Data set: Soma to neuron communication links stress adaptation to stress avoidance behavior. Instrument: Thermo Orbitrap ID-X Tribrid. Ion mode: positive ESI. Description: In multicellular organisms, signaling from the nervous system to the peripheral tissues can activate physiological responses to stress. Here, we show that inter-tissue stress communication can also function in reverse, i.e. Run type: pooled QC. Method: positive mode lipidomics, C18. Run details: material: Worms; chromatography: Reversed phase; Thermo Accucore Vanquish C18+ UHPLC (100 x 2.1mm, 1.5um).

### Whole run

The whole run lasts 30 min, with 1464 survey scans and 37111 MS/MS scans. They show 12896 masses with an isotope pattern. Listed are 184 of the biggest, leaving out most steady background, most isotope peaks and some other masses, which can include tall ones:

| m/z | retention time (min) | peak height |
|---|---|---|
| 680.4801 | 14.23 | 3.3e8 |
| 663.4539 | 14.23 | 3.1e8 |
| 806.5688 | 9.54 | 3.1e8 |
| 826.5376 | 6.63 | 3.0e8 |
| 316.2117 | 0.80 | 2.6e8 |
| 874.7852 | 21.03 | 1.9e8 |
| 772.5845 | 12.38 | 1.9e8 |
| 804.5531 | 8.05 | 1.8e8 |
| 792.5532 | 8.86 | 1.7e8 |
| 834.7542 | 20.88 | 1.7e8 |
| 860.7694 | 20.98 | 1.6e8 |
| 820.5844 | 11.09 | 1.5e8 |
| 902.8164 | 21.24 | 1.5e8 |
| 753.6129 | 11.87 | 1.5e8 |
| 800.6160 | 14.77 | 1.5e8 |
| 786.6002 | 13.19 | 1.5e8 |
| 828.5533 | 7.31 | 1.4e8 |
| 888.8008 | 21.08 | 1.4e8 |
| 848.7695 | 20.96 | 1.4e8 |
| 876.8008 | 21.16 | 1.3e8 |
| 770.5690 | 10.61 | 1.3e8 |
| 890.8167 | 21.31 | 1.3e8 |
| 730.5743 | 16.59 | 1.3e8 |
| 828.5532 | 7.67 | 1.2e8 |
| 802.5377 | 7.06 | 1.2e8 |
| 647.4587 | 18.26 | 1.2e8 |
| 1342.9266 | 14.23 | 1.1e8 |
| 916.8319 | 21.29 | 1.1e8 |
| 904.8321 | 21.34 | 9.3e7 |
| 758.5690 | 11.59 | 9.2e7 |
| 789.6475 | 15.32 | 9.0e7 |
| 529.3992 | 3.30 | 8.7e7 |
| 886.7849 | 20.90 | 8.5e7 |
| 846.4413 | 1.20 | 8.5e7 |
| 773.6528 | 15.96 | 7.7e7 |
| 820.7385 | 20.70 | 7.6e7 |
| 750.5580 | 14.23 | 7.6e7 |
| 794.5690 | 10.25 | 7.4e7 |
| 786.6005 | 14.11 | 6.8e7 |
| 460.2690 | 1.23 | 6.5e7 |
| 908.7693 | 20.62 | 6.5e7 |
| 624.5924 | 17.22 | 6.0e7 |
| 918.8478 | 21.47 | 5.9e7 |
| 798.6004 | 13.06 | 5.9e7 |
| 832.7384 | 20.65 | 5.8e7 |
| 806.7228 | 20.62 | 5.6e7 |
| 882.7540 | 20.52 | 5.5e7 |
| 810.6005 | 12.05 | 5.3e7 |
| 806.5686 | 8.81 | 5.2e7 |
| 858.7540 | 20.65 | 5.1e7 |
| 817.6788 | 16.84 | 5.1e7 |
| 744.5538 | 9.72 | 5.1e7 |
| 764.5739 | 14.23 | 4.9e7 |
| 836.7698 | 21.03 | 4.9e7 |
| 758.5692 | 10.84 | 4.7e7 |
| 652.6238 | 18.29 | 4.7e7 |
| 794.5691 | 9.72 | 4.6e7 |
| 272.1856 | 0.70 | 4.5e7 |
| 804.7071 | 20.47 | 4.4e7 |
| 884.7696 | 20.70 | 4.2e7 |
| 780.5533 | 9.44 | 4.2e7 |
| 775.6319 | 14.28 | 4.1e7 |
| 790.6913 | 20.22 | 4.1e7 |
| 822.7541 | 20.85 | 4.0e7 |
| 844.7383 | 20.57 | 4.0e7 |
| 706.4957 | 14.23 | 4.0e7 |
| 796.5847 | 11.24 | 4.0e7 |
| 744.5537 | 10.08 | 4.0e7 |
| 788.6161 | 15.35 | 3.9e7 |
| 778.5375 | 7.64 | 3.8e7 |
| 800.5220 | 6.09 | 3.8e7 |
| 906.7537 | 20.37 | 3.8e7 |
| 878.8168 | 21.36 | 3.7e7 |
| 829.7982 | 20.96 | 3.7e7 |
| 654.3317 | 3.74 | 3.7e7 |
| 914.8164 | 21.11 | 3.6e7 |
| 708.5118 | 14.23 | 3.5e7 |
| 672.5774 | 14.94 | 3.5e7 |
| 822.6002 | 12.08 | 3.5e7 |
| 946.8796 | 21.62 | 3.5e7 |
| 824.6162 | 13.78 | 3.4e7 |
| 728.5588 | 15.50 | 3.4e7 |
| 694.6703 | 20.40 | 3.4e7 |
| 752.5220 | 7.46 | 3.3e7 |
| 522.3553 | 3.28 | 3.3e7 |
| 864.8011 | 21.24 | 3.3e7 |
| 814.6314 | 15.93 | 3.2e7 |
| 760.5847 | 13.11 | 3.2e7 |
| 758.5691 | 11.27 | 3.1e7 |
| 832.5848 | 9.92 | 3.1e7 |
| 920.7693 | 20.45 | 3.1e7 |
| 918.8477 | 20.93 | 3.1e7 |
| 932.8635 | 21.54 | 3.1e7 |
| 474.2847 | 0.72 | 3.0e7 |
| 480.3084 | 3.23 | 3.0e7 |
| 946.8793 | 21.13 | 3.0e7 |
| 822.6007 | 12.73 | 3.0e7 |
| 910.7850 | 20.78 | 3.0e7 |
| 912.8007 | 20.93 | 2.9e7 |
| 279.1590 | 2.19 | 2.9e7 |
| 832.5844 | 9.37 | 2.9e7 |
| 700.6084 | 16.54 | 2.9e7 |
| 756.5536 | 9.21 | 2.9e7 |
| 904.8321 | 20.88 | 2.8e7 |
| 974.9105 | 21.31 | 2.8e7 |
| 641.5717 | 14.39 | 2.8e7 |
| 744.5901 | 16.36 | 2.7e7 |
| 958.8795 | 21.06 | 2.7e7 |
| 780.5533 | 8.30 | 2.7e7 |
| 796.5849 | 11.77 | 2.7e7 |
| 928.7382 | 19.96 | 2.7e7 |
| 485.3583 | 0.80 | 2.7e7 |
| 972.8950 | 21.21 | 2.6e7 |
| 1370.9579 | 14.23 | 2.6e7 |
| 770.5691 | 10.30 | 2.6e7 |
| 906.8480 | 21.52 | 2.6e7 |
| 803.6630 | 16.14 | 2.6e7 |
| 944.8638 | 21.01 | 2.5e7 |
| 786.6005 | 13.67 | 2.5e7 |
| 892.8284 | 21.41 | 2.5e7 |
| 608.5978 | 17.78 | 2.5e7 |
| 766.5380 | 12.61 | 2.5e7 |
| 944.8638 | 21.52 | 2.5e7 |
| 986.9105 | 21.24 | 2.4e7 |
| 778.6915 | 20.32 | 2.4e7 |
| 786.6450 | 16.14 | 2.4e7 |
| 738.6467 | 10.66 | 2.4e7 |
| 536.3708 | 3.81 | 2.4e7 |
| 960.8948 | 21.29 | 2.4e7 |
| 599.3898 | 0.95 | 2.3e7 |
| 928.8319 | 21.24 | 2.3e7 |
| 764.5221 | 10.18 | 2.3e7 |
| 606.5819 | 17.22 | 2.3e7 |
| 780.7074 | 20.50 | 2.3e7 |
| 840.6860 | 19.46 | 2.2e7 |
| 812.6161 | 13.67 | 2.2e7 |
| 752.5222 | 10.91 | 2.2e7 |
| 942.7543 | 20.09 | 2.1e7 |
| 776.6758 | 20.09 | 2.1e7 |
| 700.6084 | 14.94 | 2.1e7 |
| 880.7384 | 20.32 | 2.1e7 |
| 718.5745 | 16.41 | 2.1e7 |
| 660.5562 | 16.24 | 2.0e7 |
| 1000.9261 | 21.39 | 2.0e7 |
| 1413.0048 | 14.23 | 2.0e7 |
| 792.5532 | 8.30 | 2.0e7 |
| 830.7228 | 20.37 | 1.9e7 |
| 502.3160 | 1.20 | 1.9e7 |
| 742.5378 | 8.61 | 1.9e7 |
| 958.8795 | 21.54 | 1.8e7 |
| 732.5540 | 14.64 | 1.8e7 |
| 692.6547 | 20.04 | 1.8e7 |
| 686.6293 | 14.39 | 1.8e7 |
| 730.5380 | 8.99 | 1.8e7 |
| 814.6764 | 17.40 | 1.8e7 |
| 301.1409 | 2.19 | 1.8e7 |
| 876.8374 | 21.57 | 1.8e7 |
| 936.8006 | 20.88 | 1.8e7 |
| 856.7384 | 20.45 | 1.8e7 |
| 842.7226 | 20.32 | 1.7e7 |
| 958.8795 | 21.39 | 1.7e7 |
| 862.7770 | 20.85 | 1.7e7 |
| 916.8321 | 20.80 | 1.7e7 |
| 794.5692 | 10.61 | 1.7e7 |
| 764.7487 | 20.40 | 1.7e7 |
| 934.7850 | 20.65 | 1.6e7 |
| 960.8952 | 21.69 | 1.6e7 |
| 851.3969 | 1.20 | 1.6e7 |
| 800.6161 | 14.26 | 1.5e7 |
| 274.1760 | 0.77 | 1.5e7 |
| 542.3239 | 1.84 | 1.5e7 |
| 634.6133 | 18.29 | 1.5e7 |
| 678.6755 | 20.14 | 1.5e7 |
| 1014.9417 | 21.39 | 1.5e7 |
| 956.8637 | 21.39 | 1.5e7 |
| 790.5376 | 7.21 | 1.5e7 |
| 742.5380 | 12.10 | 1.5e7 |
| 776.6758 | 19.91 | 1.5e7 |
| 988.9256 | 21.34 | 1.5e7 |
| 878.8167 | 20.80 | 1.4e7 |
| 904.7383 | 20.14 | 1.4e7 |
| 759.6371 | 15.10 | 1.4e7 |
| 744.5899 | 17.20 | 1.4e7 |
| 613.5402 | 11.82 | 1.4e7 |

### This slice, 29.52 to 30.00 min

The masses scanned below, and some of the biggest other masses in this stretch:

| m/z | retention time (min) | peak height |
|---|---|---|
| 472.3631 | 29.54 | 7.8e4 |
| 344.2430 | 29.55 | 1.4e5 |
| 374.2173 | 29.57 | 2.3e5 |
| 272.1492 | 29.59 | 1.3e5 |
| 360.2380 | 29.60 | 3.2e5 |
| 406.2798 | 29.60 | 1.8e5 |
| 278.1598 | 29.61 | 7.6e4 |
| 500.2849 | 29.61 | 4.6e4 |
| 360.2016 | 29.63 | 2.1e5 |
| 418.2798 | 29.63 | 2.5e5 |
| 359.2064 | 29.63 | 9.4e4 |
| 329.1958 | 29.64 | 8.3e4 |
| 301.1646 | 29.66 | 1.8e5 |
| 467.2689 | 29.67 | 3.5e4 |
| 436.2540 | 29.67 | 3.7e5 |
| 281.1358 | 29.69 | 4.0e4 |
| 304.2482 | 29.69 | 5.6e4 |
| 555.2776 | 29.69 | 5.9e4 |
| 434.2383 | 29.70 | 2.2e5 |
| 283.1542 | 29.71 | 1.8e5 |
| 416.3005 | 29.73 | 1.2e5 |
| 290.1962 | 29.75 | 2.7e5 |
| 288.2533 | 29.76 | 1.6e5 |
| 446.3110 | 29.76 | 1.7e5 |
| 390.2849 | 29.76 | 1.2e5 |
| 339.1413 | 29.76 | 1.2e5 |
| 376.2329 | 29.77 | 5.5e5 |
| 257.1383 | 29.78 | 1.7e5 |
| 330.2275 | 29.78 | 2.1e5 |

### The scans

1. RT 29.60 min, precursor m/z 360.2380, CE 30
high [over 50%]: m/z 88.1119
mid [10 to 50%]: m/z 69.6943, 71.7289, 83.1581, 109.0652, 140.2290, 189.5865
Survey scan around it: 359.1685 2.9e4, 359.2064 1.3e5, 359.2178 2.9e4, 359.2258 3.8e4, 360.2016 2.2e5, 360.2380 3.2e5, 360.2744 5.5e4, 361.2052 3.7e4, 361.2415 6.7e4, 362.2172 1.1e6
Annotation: Tentative composition C18H34NO6+. A better scan would help confirm this. Some main peaks are unassigned, so the spectrum may be mixed.

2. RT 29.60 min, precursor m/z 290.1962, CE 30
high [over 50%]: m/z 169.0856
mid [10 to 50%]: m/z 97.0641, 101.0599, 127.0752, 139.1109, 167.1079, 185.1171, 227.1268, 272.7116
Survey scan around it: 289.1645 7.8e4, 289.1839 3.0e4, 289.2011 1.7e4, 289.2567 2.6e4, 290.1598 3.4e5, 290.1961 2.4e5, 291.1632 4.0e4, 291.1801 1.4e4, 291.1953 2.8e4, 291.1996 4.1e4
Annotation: C14H28NO5+; most likely C14H24O5 as [M+NH4]+. No structure assigned. Some main peaks are unassigned, so the spectrum may be mixed. The spectrum may be mixed.

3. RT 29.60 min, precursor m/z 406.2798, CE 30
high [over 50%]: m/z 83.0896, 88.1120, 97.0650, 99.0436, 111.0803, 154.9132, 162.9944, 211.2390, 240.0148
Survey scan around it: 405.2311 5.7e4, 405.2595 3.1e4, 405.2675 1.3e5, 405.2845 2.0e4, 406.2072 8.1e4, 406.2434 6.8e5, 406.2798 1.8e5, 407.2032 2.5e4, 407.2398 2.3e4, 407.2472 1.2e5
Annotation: Tentative composition C20H40NO7+. A better scan would help confirm this. Some main peaks are unassigned, so the spectrum may be mixed. The spectrum may be mixed.

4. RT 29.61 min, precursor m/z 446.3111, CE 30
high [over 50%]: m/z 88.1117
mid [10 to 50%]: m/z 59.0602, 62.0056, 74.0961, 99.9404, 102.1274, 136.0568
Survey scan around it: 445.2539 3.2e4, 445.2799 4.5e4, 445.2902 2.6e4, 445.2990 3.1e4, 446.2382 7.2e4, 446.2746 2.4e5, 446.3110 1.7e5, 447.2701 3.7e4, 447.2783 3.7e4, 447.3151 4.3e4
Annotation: Tentative composition C23H44NO7+. A better scan would help confirm this. The spectrum may be mixed.
Peaks:
74.0961: C4H12N+
88.1117: C5H14N+
102.1274: C6H16N+

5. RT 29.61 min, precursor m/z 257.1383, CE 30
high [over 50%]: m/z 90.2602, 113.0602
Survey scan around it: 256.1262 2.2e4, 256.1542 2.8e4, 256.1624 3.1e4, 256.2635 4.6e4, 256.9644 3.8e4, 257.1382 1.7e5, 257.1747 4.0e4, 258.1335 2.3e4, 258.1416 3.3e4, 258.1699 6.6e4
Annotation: Composition C13H21O5+; not identified further. Another ion of the same compound would help confirm this.
Peaks:
113.0602: C6H9O2+

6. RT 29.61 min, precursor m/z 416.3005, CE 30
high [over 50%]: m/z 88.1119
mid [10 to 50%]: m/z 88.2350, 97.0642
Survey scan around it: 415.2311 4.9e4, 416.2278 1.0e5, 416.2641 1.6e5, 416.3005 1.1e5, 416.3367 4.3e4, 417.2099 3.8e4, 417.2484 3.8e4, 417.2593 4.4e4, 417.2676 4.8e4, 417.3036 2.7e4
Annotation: Tentative composition C22H42NO6+. A better scan would help confirm this. The spectrum may be mixed.
Peaks:
88.1119: C5H14N+
97.0642: C6H9O+

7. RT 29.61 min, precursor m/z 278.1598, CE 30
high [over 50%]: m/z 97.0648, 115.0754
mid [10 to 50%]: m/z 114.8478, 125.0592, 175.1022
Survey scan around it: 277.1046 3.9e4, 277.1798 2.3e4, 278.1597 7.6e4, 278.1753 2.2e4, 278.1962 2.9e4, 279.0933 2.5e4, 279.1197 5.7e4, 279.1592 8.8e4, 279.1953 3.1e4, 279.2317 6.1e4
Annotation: Tentative composition C12H24NO6+.
Peaks:
97.0648: C6H9O+
115.0754: C6H11O2+
125.0592: C7H9O2+

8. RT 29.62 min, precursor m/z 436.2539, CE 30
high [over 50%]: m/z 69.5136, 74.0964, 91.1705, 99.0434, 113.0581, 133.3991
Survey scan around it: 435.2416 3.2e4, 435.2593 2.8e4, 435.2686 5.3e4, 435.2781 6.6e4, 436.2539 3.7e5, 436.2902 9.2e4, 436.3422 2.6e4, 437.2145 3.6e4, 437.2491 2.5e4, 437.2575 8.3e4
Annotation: Tentative composition C20H38NO9+. Another ion of the same compound would help confirm this. Some main peaks are unassigned, so the spectrum may be mixed.

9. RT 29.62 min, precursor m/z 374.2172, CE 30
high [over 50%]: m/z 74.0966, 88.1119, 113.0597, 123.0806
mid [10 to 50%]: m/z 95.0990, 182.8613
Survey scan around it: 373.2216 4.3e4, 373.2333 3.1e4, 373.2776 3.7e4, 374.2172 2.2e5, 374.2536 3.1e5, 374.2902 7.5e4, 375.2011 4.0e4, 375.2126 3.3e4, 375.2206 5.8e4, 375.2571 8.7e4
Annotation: Tentative composition C18H32NO7+. A better scan would help confirm this. The spectrum may be mixed.
Peaks:
74.0966: C4H12N+
88.1119: C5H14N+
113.0597: C6H9O2+
123.0806: C8H11O+

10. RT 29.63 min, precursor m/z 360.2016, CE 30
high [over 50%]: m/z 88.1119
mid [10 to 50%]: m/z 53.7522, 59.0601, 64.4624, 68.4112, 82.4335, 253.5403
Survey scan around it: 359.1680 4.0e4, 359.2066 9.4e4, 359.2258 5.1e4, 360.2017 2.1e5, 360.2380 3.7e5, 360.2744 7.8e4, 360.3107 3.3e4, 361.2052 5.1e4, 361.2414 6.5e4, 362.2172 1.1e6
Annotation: Tentative composition C17H30NO7+. A better scan would help confirm this. Some main peaks are unassigned, so the spectrum may be mixed. The spectrum may be mixed.

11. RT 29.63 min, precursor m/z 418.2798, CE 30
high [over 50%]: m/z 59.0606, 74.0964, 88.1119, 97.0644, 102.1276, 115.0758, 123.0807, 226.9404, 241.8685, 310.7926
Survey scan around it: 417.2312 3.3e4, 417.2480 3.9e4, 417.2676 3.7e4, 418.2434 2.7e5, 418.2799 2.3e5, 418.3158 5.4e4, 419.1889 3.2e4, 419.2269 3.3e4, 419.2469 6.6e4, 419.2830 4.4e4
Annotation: Tentative composition C21H40NO7+. A better scan would help confirm this. The spectrum may be mixed.
Peaks:
74.0964: C4H12N+
88.1119: C5H14N+
97.0644: C6H9O+
102.1276: C6H16N+
115.0758: C6H11O2+
123.0807: C8H11O+

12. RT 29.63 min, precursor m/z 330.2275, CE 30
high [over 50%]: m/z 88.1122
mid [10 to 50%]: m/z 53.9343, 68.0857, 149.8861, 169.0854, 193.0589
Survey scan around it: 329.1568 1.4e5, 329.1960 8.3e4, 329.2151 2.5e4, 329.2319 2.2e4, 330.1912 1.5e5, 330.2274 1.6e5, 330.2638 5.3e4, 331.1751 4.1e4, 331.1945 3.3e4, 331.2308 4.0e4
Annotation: Composition C17H32NO5+; not identified further. Some main peaks are unassigned, so the spectrum may be mixed. The spectrum may be mixed.

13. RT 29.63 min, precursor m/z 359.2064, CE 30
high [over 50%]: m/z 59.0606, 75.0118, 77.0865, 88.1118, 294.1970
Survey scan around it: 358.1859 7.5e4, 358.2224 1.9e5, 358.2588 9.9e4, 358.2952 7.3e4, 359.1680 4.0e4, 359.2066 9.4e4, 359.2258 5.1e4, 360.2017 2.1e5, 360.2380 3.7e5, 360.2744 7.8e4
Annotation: Tentative composition C18H31O7+. Another ion of the same compound would help confirm this. Some main peaks are unassigned, so the spectrum may be mixed. The spectrum may be mixed.

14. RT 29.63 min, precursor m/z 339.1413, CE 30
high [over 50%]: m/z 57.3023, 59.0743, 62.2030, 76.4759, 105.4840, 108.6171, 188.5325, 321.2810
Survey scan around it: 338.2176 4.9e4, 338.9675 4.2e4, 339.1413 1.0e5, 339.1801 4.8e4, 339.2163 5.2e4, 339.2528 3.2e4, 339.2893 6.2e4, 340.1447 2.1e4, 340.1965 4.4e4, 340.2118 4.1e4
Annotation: Composition C15H24NaO7+; not identified further. Another ion of the same compound would help confirm this. Some main peaks are unassigned, so the spectrum may be mixed. The spectrum may be mixed.

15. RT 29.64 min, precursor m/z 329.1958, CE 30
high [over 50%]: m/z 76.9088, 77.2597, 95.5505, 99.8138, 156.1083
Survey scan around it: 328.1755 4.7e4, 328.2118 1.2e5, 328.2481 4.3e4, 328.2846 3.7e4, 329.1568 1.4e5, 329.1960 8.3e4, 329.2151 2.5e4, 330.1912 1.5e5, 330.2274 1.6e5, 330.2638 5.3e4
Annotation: Tentative composition C17H29O6+. Another ion of the same compound would help confirm this. Some main peaks are unassigned, so the spectrum may be mixed. The spectrum may be mixed.

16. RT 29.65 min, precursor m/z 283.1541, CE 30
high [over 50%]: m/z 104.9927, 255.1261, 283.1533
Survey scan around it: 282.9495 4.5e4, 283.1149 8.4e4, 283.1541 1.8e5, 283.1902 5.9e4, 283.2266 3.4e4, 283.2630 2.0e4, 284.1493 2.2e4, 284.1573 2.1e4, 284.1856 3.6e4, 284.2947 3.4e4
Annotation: Composition C15H23O5+; not identified further. May be an in-source fragment. The spectrum may be mixed.

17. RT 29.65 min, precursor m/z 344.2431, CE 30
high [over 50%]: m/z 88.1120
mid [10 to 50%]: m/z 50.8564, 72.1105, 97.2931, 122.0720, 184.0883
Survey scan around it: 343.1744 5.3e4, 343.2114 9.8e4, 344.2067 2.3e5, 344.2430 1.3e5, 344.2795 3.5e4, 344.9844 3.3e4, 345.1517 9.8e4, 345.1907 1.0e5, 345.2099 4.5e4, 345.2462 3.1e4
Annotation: Composition C18H34NO5+; not identified further. A better scan would help confirm this. The spectrum may be mixed.
Peaks:
88.1120: C5H14N+
122.0720: C8H10O+•
184.0883: C13H12O+•

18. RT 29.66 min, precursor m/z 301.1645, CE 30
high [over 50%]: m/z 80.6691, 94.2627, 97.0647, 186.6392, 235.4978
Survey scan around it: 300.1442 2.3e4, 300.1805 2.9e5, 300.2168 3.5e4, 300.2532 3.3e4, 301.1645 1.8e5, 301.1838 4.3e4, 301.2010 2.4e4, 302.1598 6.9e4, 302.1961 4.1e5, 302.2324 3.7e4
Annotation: Composition C15H25O6+; not identified further. Another ion of the same compound would help confirm this. Some main peaks are unassigned, so the spectrum may be mixed.

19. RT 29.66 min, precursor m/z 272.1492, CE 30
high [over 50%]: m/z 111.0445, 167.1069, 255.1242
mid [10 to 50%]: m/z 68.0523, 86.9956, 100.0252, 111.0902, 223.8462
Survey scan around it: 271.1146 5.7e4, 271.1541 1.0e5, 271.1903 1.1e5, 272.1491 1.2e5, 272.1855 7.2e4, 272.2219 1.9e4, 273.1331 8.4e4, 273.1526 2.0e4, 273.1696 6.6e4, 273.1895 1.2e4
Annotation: Composition C13H22NO5+; not identified further. A better scan would help confirm this.
Peaks:
111.0445: C6H7O2+
167.1069: C10H15O2+

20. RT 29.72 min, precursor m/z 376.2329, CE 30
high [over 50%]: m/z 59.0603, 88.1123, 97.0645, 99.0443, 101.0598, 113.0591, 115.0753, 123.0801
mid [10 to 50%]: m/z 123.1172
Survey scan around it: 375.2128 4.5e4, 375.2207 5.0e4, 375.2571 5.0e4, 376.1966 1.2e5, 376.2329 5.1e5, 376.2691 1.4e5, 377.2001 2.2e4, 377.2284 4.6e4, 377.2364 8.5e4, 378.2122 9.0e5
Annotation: Tentative composition C18H34NO7+.
Peaks:
88.1123: C5H14N+
97.0645: C6H9O+
99.0443: C5H7O2+
101.0598: C5H9O2+
113.0591: C6H9O2+
115.0753: C6H11O2+
123.0801: C8H11O+
123.1172: C9H15+

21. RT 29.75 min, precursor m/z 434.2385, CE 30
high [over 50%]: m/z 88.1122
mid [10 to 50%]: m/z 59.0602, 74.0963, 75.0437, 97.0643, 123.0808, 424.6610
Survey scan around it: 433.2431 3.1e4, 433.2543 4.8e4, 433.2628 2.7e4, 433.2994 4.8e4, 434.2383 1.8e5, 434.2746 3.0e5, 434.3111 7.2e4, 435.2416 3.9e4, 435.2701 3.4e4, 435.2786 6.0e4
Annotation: Tentative composition C20H36NO9+. A better scan would help confirm this. The spectrum may be mixed.
Peaks:
74.0963: C4H12N+
75.0437: C3H7O2+
88.1122: C5H14N+
97.0643: C6H9O+
123.0808: C8H11O+

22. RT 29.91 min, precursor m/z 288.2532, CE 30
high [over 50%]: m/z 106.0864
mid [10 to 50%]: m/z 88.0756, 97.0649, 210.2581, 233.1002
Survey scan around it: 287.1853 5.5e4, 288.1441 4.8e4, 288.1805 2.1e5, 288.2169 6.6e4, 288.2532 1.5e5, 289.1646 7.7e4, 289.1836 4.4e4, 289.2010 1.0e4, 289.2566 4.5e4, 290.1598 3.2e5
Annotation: C16H34NO3+; most likely C16H33NO3 as [M+H]+. No structure assigned.
Peaks:
88.0756: C4H10NO+
97.0649: C6H9O+
106.0864: C4H12NO2+
Possible structures for C16H33NO3 [M+H]+ (probability):
0.32 Lauryl diethanolamide, CCCCCCCCCCCC(=O)N(CCO)CCO
0.68 not listed

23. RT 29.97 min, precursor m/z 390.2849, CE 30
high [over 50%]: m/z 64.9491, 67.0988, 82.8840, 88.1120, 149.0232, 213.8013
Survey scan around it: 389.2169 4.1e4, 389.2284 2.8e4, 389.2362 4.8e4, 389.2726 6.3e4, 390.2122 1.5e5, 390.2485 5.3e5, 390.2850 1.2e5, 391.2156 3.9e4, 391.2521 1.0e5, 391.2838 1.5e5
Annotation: Tentative composition C20H40NO6+. A better scan would help confirm this. Some main peaks are unassigned, so the spectrum may be mixed. The spectrum may be mixed.

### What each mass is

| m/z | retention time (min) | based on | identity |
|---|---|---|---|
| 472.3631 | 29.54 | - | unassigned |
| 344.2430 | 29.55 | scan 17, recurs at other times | probably C18H34NO5+ (the spectrum may be mixed) (perhaps background, or a peak's tail) |
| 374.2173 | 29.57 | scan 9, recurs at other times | tentatively C18H32NO7+ (the spectrum may be mixed) (perhaps background, or a peak's tail) |
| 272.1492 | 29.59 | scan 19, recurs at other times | probably C13H22NO5+ (perhaps background, or a peak's tail) |
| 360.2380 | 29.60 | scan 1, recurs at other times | tentatively C18H34NO6+ (the spectrum may be mixed) (perhaps background, or a peak's tail) |
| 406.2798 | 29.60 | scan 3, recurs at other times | tentatively C20H40NO7+ (the spectrum may be mixed) (perhaps background, or a peak's tail) |
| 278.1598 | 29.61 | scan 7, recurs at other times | tentatively C12H24NO6+ (perhaps background, or a peak's tail) |
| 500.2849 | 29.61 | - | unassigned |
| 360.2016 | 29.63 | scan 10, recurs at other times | tentatively C17H30NO7+ (the spectrum may be mixed) (perhaps background, or a peak's tail) |
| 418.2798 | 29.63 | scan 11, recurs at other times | tentatively C21H40NO7+ (the spectrum may be mixed) (perhaps background, or a peak's tail) |
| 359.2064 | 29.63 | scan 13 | tentatively C18H31O7+ (the spectrum may be mixed) |
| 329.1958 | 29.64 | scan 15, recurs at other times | tentatively C17H29O6+ (the spectrum may be mixed) (perhaps background, or a peak's tail) |
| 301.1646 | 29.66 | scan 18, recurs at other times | probably C15H25O6+ (the spectrum may be mixed) (perhaps background, or a peak's tail) |
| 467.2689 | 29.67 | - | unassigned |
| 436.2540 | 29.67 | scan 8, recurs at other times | tentatively C20H38NO9+ (the spectrum may be mixed) (perhaps background, or a peak's tail) |
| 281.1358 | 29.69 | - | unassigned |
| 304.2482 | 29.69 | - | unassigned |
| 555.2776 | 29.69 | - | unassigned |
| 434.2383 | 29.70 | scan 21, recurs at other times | tentatively C20H36NO9+ (the spectrum may be mixed) (perhaps background, or a peak's tail) |
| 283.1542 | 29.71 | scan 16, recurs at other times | probably C15H23O5+ (the spectrum may be mixed) (perhaps background, or a peak's tail) |
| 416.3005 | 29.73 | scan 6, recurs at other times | tentatively C22H42NO6+ (the spectrum may be mixed) (perhaps background, or a peak's tail) |
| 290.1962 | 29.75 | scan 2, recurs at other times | probably C14H24O5 [M+NH4]+ (the spectrum may be mixed) (perhaps background, or a peak's tail) |
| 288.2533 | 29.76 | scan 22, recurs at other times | probably C16H33NO3 [M+H]+ (perhaps background, or a peak's tail) |
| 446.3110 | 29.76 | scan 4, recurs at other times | tentatively C23H44NO7+ (the spectrum may be mixed) (perhaps background, or a peak's tail) |
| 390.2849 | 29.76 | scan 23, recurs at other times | tentatively C20H40NO6+ (the spectrum may be mixed) (perhaps background, or a peak's tail) |
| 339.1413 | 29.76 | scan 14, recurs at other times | probably C15H24NaO7+ (the spectrum may be mixed) (perhaps background, or a peak's tail) |
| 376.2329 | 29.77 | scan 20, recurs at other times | tentatively C18H34NO7+ (perhaps background, or a peak's tail) |
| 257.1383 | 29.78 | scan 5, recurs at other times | probably C13H21O5+ (perhaps background, or a peak's tail) |
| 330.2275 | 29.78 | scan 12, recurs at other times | probably C17H32NO5+ (the spectrum may be mixed) (perhaps background, or a peak's tail) |